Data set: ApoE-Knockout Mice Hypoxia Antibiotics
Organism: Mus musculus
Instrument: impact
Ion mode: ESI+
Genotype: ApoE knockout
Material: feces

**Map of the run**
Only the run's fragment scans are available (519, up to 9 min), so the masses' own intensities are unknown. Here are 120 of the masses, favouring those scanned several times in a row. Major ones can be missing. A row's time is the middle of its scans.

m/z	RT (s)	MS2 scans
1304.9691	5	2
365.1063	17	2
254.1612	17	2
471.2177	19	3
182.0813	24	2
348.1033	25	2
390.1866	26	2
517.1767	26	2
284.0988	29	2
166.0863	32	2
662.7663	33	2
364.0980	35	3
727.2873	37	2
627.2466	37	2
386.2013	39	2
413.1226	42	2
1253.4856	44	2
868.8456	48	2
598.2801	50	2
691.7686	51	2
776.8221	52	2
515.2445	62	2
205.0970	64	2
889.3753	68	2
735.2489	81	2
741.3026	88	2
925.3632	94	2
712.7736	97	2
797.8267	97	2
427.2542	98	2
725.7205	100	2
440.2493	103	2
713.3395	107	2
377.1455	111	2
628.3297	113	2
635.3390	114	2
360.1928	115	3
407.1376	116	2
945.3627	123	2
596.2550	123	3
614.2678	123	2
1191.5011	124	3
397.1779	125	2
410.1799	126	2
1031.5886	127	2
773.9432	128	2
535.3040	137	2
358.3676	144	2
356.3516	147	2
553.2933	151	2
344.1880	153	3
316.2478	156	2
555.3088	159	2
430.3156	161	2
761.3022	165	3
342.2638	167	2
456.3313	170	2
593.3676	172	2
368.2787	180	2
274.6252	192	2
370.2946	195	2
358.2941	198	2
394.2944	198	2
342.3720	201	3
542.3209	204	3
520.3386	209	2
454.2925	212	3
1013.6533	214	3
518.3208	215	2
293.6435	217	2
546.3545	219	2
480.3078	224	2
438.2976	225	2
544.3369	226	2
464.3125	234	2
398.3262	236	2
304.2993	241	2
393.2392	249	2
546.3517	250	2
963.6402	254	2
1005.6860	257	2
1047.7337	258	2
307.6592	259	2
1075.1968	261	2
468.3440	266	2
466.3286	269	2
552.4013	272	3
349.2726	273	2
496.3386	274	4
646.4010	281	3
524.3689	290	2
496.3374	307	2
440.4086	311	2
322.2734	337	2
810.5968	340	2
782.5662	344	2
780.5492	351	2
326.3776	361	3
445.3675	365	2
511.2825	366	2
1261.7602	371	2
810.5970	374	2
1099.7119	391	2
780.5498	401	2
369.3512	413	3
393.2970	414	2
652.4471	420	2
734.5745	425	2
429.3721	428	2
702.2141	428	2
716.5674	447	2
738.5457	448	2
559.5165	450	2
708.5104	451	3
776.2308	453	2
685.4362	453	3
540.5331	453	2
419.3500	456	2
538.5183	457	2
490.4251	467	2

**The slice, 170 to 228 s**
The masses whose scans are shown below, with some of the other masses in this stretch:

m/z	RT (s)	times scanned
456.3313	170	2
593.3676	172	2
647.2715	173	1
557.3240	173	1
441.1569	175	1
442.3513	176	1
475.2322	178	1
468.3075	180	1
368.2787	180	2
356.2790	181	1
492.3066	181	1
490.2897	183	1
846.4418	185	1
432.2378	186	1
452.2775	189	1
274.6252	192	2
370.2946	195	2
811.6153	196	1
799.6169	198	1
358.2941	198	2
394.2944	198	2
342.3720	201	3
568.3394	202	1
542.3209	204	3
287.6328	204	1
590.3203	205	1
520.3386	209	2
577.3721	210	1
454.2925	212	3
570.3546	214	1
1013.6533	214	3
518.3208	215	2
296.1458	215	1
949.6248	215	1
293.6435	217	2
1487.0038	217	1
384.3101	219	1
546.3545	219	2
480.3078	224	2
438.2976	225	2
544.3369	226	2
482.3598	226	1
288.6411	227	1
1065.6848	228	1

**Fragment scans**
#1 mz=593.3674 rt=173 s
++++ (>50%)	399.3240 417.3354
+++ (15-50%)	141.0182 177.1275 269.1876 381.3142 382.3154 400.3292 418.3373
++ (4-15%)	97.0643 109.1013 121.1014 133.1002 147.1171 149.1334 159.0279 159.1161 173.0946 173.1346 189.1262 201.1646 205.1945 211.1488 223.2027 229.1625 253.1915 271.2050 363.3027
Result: Likely formula C33H52O9 ([M+H]+, ion C33H53O9+). Estimated probability 0.96. Likely class: Steroids and steroid derivatives.
Fragment ions: 97.0643 = C6H9O+ | 109.1013 = C8H13+ | 121.1014 = C9H13+ | 133.1002 = C10H13+ | 141.0182 = C6H5O4+ | 147.1171 = C11H15+ | 159.0279 = C6H7O5+ | 159.1161 = C12H15+ | 177.1275 = C12H17O+ | 189.1262 = C13H17O+ | 205.1945 = C15H25+ | 211.1488 = C16H19+ | 271.2050 = C19H27O+ | 363.3027 = C27H39+ | 381.3142 = C27H41O+ | 399.3240 = C27H43O2+ (loss of C6H10O7) | 417.3354 = C27H45O3+ (loss of C6H8O6)

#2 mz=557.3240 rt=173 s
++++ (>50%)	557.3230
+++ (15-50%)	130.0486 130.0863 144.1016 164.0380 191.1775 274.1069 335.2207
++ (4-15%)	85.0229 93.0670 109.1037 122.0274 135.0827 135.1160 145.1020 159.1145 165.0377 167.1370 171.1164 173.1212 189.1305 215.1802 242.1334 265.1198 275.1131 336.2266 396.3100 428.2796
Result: Neutral losses: C5H7NO3 to 428.2796. Small ions: 171.1164 C13H15+, 144.1016 C7H14NO2+, 135.1160 C10H15+, 130.0863 C6H12NO2+.

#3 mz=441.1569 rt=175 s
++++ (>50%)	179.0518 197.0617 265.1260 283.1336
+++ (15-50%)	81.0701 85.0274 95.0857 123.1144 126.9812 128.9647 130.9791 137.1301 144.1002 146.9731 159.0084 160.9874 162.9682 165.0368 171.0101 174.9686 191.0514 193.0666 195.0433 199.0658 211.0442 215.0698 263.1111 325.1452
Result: Neutral losses: C6H8O6 to 265.1260. Small ions: 95.0857 C7H11+, 85.0274 C4H5O2+, 81.0701 C6H9+.

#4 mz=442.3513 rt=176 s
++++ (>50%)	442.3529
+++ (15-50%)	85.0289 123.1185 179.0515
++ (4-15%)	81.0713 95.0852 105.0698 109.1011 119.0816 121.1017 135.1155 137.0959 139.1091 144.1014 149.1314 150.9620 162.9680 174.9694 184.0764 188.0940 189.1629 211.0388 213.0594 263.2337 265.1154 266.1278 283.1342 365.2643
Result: acylcarnitine; CAR 18:1;O; C25H47NO5; [M+H]+.
Fragment ions: 85.0289 = C4H5O2+ | 95.0852 = C7H11+ | 105.0698 = C8H9+ | 109.1011 = C8H13+ | 121.1017 = C9H13+ | 135.1155 = C10H15+ | 137.0959 = C9H13O+ | 144.1014 = C7H14NO2+ | 149.1314 = C11H17+ | 189.1629 = C14H21+ | 442.3529 = C25H48NO5+ (precursor)

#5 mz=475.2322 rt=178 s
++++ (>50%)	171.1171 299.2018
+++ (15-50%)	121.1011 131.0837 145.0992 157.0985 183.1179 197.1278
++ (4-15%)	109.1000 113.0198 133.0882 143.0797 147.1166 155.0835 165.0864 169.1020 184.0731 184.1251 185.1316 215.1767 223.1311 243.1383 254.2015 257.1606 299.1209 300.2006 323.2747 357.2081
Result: Composition C26H35O8+; not identified further. This scan alone may not settle the call.

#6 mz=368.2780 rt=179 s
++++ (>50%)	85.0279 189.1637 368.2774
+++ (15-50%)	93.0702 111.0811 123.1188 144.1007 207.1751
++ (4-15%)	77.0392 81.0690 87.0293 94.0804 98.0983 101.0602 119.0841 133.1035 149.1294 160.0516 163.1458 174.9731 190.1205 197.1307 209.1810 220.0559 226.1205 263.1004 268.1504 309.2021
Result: Best ion formula, uncertain: C21H38NO4+. Estimated probability 0.84. Likely class: Fatty Acyls.
Fragment ions: 77.0392 = C6H5+ | 81.0690 = C6H9+ | 85.0279 = C4H5O2+ | 93.0702 = C7H9+ | 101.0602 = C5H9O2+ | 111.0811 = C7H11O+ | 144.1007 = C7H14NO2+ | 160.0516 = C10H8O2+• | 189.1637 = C14H21+ (loss of C7H17NO4) | 226.1205 = C12H18O4+• | 368.2774 = C21H38NO4+ (precursor)

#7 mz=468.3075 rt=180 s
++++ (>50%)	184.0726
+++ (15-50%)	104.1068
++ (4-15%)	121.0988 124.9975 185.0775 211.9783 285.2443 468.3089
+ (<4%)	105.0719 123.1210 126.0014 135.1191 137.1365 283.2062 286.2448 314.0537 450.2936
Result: Fragments are those of a lysophosphatidylcholine. Mass fits LPC 14:0, C22H46NO7P, as [M+H]+. The spectrum gives chain length, not branching or attachment site.
Fragment ions: 104.1068 = C5H14NO+ | 184.0726 = C5H15NO4P+ | 468.3089 = C22H47NO7P+ (precursor)

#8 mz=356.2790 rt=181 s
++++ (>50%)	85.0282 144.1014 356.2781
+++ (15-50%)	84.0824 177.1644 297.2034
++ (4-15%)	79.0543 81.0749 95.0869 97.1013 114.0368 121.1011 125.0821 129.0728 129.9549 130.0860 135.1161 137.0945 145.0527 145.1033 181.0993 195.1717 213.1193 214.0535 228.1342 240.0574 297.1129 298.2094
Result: Level 3: CAR 13:1 | C20H37NO4 | [M+H]+.
Fragment ions: 79.0543 = C6H7+ | 85.0282 = C4H5O2+ | 97.1013 = C7H13+ | 121.1011 = C9H13+ | 130.0860 = C6H12NO2+ | 135.1161 = C10H15+ | 144.1014 = C7H14NO2+ | 356.2781 = C20H38NO4+ (precursor)

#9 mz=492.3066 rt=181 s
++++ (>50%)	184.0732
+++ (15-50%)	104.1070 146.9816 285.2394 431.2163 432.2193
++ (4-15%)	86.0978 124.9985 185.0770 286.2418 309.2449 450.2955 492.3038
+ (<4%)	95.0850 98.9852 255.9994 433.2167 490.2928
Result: A weak lead: LPC 16:2, C24H46NO7P, [M+H]+. Estimated probability 0.51.
Fragment ions: 104.1070 = C5H14NO+ | 184.0732 = C5H15NO4P+ | 450.2955 = C22H45NO6P+ (loss of C2H2O) | 492.3038 = C24H47NO7P+ (precursor)

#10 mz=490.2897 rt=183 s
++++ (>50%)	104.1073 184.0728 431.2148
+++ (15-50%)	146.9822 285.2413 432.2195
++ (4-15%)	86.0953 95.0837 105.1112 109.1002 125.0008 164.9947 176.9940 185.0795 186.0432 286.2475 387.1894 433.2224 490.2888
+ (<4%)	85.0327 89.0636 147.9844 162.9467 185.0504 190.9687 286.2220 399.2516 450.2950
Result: Appears at about the same time as scan 7, and together they fit one molecule, C22H46NO7P, as [M+H]+ there and [M+Na]+ here. C22H46NO7P, [M+Na]+: LPC 14:0 or an isomer (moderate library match). (lysophosphatidylcholine).
Fragment ions: 86.0953 = C5H12N+ | 104.1073 = C5H14NO+ | 109.1002 = C8H13+ | 146.9822 = C2H5NaO4P+ | 285.2413 = C17H33O3+ | 387.1894 = C17H33NaO6P+ (loss of C5H13NO) | 431.2148 = C19H37NaO7P+ (loss of C3H9N) | 490.2888 = C22H46NNaO7P+ (precursor)

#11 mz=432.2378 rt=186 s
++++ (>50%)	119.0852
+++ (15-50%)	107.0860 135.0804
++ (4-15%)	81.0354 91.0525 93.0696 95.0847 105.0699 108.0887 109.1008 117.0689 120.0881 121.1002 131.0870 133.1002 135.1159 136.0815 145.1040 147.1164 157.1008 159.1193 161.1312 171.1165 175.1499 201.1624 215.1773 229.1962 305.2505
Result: Composition C24H34NO6+; not identified further. Estimated probability 0.96.
Fragment ions: 93.0696 = C7H9+ | 95.0847 = C7H11+ | 105.0699 = C8H9+ | 107.0860 = C8H11+ | 109.1008 = C8H13+ | 117.0689 = C9H9+ | 119.0852 = C9H11+ | 121.1002 = C9H13+ | 133.1002 = C10H13+ | 135.0804 = C9H11O+ | 135.1159 = C10H15+ | 147.1164 = C11H15+ | 157.1008 = C12H13+ | 161.1312 = C12H17+ | 171.1165 = C13H15+ | 201.1624 = C15H21+

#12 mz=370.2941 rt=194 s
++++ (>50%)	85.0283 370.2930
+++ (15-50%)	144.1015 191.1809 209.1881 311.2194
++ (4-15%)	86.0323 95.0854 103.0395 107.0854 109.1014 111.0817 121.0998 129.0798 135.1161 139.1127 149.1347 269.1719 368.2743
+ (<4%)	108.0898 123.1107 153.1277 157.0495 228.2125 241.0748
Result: Level 3: CAR 14:1 | C21H39NO4 | [M+H]+.
Fragment ions: 85.0283 = C4H5O2+ | 95.0854 = C7H11+ | 103.0395 = C4H7O3+ | 107.0854 = C8H11+ | 109.1014 = C8H13+ | 135.1161 = C10H15+ | 144.1015 = C7H14NO2+ | 311.2194 = C18H31O4+ (loss of C3H9N) | 370.2930 = C21H40NO4+ (precursor)

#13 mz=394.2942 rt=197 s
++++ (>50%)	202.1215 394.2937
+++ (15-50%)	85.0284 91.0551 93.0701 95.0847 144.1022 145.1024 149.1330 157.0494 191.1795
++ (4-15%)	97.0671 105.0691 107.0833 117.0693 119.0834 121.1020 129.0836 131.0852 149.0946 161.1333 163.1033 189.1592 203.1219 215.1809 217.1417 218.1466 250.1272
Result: Composition C23H40NO4+; not identified further. Estimated probability 1.00. Likely class: Fatty Acyls.
Fragment ions: 85.0284 = C4H5O2+ | 93.0701 = C7H9+ | 95.0847 = C7H11+ | 105.0691 = C8H9+ | 117.0693 = C9H9+ | 131.0852 = C10H11+ | 144.1022 = C7H14NO2+ | 149.1330 = C11H17+ | 157.0494 = C7H9O4+ | 191.1795 = C14H23+ | 202.1215 = C13H16NO+ | 394.2937 = C23H40NO4+ (precursor)

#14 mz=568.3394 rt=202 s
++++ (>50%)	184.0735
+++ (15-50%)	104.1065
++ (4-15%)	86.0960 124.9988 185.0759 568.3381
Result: Fragments are those of a lysophosphatidylcholine. Mass fits LPC 22:6, C30H50NO7P, as [M+H]+.
Fragment ions: 86.0960 = C5H12N+ | 104.1065 = C5H14NO+ | 124.9988 = C2H6O4P+ | 184.0735 = C5H15NO4P+ | 568.3381 = C30H51NO7P+ (precursor)

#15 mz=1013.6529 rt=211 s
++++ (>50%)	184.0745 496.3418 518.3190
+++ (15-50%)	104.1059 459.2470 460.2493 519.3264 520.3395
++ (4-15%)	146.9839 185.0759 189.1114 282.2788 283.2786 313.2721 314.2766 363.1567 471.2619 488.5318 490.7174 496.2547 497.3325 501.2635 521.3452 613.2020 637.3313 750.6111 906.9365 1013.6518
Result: Composition C48H100N2NaO14P2+; not identified further. Estimated probability 0.99. Likely class: Glycerophospholipids.
Fragment ions: 104.1059 = C5H14NO+ | 282.2788 = C18H36NO+ | 1013.6518 = C48H100N2NaO14P2+ (precursor)

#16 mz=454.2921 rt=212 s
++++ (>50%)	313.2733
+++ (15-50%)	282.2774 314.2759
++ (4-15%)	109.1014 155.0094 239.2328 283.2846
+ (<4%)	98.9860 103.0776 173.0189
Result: LPE 16:0, C21H44NO7P, [M+H]+; lysophosphatidylethanolamine by its class-specific fragments. The spectrum gives chain length, not branching or attachment site.
Fragment ions: 109.1014 = C8H13+ | 155.0094 = C3H8O5P+ | 282.2774 = C18H36NO+ (loss of C3H9O6P) | 313.2733 = C19H37O3+ (loss of C2H8NO4P)

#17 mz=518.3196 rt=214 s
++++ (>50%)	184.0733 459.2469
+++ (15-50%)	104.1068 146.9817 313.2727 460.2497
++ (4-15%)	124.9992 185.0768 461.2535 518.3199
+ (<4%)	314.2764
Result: [M+Na]+ of C24H50NO7P. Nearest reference: LPC 16:0; the fit is partial. (lysophosphatidylcholine).
Fragment ions: 104.1068 = C5H14NO+ | 146.9817 = C2H5NaO4P+ | 313.2727 = C19H37O3+ | 459.2469 = C21H41NaO7P+ (loss of C3H9N) | 518.3199 = C24H50NNaO7P+ (precursor)

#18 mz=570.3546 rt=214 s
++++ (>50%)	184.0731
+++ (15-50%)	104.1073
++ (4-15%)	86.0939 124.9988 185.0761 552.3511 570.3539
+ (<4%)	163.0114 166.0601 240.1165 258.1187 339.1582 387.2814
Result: Fragments are those of a lysophosphatidylcholine. Mass fits LPC 22:5, C30H52NO7P, as [M+H]+.
Fragment ions: 104.1073 = C5H14NO+ | 124.9988 = C2H6O4P+ | 184.0731 = C5H15NO4P+ | 570.3539 = C30H53NO7P+ (precursor)

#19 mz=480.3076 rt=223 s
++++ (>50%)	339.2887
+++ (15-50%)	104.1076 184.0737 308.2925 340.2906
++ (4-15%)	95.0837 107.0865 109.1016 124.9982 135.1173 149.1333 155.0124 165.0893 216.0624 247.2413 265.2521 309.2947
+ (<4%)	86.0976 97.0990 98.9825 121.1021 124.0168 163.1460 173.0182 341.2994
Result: Composition C23H47NO7P+; not identified further. Estimated probability 1.00. Likely class: Glycerophospholipids.
Fragment ions: 104.1076 = C5H14NO+ | 109.1016 = C8H13+ | 135.1173 = C10H15+ | 184.0737 = C5H15NO4P+ | 216.0624 = C5H15NO6P+ | 247.2413 = C18H31+ | 265.2521 = C18H33O+ | 308.2925 = C20H38NO+ (loss of C3H9O6P) | 339.2887 = C21H39O3+ (loss of C2H8NO4P)

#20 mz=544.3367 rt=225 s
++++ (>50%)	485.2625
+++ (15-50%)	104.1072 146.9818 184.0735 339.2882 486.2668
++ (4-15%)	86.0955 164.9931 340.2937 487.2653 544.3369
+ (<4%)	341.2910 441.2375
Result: Composition C26H52NNaO7P+; not identified further. Estimated probability 1.00. Likely class: Glycerophospholipids.
Fragment ions: 86.0955 = C5H12N+ | 104.1072 = C5H14NO+ | 146.9818 = C2H5NaO4P+ | 339.2882 = C21H39O3+ | 485.2625 = C23H43NaO7P+ (loss of C3H9N) | 544.3369 = C26H52NNaO7P+ (precursor)

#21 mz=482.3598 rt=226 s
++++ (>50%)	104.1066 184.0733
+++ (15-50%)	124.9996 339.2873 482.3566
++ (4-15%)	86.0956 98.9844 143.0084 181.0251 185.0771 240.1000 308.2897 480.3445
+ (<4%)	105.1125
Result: Tentative: LPC O-16:0 (C24H52NO6P, [M+H]+). The spectrum gives chain length, not branching or attachment site. Compound class: ether lysophosphatidylcholine.
Fragment ions: 86.0956 = C5H12N+ | 98.9844 = H4O4P+ | 104.1066 = C5H14NO+ | 124.9996 = C2H6O4P+ | 184.0733 = C5H15NO4P+ | 482.3566 = C24H53NO6P+ (precursor)

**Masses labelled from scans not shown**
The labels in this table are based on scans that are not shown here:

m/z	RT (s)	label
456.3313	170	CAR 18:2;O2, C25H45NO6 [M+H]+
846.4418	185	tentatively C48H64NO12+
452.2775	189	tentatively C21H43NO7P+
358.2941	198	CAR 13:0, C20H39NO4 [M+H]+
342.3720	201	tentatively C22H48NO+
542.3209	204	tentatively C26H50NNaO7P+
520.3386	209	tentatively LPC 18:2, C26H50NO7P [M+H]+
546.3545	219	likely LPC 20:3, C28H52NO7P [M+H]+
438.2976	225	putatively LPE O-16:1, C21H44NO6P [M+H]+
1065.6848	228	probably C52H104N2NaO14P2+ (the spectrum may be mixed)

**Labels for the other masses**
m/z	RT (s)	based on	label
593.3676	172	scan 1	probably C33H52O9 [M+H]+
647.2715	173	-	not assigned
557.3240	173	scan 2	not assigned
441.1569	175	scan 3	not assigned
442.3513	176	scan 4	CAR 18:1;O, C25H47NO5 [M+H]+
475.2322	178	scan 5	probably C26H35O8+
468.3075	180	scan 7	LPC 14:0, C22H46NO7P [M+H]+
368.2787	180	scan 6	tentatively C21H38NO4+
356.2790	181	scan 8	CAR 13:1, C20H37NO4 [M+H]+
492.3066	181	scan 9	tentatively LPC 16:2, C24H46NO7P [M+H]+
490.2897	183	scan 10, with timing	probably [M+Na]+ of the molecule that gives 468.3075 (LPC 14:0)
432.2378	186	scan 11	C24H34NO6+
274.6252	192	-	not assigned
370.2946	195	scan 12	CAR 14:1, C21H39NO4 [M+H]+
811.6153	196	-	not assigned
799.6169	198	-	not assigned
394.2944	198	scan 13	C23H40NO4+
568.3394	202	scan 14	LPC 22:6, C30H50NO7P [M+H]+
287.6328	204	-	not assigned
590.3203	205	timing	probably [M+Na]+ of the molecule that gives 568.3394 (LPC 22:6)
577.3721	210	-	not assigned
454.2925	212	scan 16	LPE 16:0, C21H44NO7P [M+H]+
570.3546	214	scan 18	LPC 22:5, C30H52NO7P [M+H]+
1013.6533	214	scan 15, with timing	probably [2M+Na]+ of the molecule that gives 518.3208 (tentatively LPC 16:0 or an isomer)
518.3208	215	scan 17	tentatively LPC 16:0 or an isomer, C24H50NO7P [M+Na]+
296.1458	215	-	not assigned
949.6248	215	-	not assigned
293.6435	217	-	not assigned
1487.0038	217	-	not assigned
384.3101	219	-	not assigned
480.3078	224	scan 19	C23H47NO7P+
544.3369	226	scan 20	C26H52NNaO7P+
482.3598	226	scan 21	tentatively LPC O-16:0 or an isomer, C24H52NO6P [M+H]+
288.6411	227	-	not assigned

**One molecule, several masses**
- At 180 s, 2 masses probably come from one molecule, LPC 14:0 (C22H46NO7P): 468.3075 [M+H]+ and 490.2897 [M+Na]+.
- At 202 s, 2 masses probably come from one molecule, LPC 22:6 (C30H50NO7P): 568.3394 [M+H]+ and 590.3203 [M+Na]+.
- At 215 s, 2 masses probably come from one molecule, tentatively LPC 16:0 or an isomer (C24H50NO7P): 518.3208 [M+Na]+ and 1013.6533 [2M+Na]+.